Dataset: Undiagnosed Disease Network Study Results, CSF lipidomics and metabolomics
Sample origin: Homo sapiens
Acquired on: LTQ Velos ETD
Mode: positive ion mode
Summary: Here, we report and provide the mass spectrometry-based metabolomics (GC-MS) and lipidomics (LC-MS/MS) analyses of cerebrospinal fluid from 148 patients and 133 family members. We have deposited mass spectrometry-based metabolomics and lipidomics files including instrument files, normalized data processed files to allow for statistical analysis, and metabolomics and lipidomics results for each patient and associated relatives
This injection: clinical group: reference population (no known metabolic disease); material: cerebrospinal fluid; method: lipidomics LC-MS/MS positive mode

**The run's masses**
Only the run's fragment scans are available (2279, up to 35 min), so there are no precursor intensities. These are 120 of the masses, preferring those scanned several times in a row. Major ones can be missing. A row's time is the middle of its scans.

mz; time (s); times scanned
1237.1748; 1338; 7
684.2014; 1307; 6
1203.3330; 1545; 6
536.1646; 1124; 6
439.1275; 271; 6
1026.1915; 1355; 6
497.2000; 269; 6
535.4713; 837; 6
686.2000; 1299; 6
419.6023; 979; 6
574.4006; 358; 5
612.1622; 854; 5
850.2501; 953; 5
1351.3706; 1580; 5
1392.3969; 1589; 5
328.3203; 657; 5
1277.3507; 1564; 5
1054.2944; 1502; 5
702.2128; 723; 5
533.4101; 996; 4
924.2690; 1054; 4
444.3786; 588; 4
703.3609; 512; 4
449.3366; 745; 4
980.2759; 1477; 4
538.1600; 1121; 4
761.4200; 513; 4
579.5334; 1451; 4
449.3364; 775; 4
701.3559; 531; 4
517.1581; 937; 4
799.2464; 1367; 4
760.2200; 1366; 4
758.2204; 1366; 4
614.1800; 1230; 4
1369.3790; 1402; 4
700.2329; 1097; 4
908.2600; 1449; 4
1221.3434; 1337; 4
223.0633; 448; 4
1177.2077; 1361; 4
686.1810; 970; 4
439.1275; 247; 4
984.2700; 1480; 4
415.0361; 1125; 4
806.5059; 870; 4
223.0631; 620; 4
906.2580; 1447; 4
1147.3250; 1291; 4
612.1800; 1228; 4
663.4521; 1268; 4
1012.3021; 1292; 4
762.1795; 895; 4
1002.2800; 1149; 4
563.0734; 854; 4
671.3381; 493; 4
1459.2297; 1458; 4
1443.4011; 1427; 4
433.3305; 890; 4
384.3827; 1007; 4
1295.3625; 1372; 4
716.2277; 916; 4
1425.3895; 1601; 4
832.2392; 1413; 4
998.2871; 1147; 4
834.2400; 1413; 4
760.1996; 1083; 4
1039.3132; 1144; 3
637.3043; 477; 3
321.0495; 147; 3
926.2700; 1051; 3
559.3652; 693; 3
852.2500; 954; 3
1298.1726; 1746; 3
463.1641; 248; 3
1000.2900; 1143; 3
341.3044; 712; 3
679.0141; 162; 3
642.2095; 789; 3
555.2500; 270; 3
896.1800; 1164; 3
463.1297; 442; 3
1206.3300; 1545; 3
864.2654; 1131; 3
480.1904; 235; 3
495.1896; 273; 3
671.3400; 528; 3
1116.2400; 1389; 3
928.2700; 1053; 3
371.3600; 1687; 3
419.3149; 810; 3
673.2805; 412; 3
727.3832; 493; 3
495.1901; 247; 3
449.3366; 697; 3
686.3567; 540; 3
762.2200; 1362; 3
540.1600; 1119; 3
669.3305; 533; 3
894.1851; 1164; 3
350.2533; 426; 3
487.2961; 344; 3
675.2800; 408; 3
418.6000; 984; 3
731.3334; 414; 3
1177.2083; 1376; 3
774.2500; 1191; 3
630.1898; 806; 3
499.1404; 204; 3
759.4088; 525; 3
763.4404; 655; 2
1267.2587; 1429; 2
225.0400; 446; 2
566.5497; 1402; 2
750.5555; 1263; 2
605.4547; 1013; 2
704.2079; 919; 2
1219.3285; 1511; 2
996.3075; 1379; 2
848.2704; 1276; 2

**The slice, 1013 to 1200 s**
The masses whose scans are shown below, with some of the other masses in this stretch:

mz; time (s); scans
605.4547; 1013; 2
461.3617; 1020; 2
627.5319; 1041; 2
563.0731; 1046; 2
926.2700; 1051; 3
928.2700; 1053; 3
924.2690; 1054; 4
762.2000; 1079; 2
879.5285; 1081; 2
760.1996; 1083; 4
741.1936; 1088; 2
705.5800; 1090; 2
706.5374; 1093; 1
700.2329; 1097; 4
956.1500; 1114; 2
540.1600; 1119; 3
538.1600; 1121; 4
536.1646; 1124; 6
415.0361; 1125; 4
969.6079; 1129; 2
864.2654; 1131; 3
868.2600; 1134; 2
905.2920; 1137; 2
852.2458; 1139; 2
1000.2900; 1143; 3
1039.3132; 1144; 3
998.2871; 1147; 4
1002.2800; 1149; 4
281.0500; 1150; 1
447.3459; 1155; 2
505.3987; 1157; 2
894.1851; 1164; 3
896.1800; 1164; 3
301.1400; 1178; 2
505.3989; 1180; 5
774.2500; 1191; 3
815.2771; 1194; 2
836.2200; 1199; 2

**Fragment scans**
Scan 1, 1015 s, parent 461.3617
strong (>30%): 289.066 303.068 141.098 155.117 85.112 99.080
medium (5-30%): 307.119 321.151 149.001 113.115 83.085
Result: Best ion formula, uncertain: C29H49O4+. This scan alone may not settle the call. Much of the strong signal is not assigned to this ion.

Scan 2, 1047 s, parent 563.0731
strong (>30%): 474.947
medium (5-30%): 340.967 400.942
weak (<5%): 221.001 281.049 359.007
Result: Likely inorganic or metal-containing ion. This scan alone may not settle the call.

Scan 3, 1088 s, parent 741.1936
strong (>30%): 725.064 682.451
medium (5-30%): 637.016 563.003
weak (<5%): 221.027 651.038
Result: Likely siloxane background ion. This scan alone may not settle the call.

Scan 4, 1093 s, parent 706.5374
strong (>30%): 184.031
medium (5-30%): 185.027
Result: Tentatively the lipid PC 30:0 (C38H76NO8P, [M+H]+). This ion alone may not settle the call.

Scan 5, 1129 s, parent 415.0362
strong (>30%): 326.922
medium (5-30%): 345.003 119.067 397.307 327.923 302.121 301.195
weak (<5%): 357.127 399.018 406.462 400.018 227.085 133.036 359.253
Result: Likely inorganic or metal-containing ion. This scan alone may not settle the call.

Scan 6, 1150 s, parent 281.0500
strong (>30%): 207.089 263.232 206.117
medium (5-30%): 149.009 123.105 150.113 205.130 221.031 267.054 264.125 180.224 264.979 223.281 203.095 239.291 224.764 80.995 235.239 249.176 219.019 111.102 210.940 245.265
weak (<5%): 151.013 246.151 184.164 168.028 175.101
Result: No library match. Formula: undetermined. Precursor loses C2H4O2 to 221.031, C5H8O4 to 149.009.

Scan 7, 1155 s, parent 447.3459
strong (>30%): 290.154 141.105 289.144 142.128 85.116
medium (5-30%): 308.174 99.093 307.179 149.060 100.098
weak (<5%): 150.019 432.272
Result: Best ion formula, uncertain: C28H47O4+. This scan alone may not settle the call. Much of the strong signal is not assigned to this ion.

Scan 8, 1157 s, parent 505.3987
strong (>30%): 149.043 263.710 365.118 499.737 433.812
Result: Best ion formula, uncertain: C30H53N2O4+. This scan alone may not settle the call.

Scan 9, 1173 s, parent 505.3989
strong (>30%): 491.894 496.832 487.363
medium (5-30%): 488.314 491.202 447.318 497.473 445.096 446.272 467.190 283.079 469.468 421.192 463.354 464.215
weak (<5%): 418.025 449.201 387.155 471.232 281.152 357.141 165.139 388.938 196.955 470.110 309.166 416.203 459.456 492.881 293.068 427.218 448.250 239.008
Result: Best ion formula, uncertain: C30H53N2O4+. This scan alone may not settle the call.

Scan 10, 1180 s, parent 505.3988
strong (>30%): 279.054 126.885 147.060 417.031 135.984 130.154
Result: Best ion formula, uncertain: C30H53N2O4+. This scan alone may not settle the call.

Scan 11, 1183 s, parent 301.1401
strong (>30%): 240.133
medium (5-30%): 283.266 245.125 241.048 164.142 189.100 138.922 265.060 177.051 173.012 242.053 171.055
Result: Composition C16H22NaO4+; not identified further. This ion alone may not settle the call.

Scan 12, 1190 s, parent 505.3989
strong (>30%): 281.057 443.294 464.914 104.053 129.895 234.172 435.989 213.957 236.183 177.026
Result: Best ion formula, uncertain: C30H53N2O4+. This scan alone may not settle the call.

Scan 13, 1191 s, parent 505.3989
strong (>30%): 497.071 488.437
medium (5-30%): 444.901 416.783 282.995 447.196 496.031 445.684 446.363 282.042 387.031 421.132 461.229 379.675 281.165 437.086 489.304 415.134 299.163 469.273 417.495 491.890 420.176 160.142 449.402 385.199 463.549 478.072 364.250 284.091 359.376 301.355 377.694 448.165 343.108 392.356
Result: Best ion formula, uncertain: C30H53N2O4+. This scan alone may not settle the call. Much of the strong signal is not assigned to this ion.

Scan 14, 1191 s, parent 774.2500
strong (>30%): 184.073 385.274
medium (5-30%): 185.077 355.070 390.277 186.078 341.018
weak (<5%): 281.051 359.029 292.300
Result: Likely siloxane background ion. This scan alone may not settle the call.

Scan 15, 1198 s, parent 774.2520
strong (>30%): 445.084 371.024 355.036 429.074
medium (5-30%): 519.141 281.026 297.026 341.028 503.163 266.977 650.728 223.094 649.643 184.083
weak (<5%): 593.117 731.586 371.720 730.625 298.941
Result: Likely siloxane background ion. This scan alone may not settle the call.

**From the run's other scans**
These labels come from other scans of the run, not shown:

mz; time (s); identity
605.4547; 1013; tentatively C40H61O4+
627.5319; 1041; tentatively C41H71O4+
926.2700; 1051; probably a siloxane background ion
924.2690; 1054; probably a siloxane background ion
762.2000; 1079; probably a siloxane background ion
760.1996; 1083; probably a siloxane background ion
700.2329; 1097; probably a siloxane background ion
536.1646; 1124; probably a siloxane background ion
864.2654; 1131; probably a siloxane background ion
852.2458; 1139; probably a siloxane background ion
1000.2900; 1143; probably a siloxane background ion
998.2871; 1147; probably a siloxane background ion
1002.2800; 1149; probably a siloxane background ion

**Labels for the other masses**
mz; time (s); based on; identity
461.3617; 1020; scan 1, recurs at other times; tentatively C29H49O4+ (the spectrum may be mixed) (perhaps background, or a peak's tail)
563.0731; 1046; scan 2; probably an inorganic or metal-containing ion
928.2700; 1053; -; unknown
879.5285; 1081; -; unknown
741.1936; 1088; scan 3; probably a siloxane background ion
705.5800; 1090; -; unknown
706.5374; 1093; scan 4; tentatively PC 30:0, C38H76NO8P [M+H]+
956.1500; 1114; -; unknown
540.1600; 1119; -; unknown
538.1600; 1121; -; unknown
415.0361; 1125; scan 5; probably an inorganic or metal-containing ion
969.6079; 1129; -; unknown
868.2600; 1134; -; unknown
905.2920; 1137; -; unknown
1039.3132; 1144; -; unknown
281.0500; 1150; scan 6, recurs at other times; unknown (perhaps background, or a peak's tail)
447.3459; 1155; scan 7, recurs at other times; tentatively C28H47O4+ (the spectrum may be mixed) (perhaps background, or a peak's tail)
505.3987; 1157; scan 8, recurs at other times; tentatively C30H53N2O4+ (perhaps background, or a peak's tail)
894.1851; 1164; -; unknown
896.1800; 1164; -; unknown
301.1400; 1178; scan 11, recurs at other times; probably C16H22NaO4+ (perhaps background, or a peak's tail)
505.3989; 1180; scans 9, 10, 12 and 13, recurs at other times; tentatively C30H53N2O4+ (perhaps background, or a peak's tail)
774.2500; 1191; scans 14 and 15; probably a siloxane background ion
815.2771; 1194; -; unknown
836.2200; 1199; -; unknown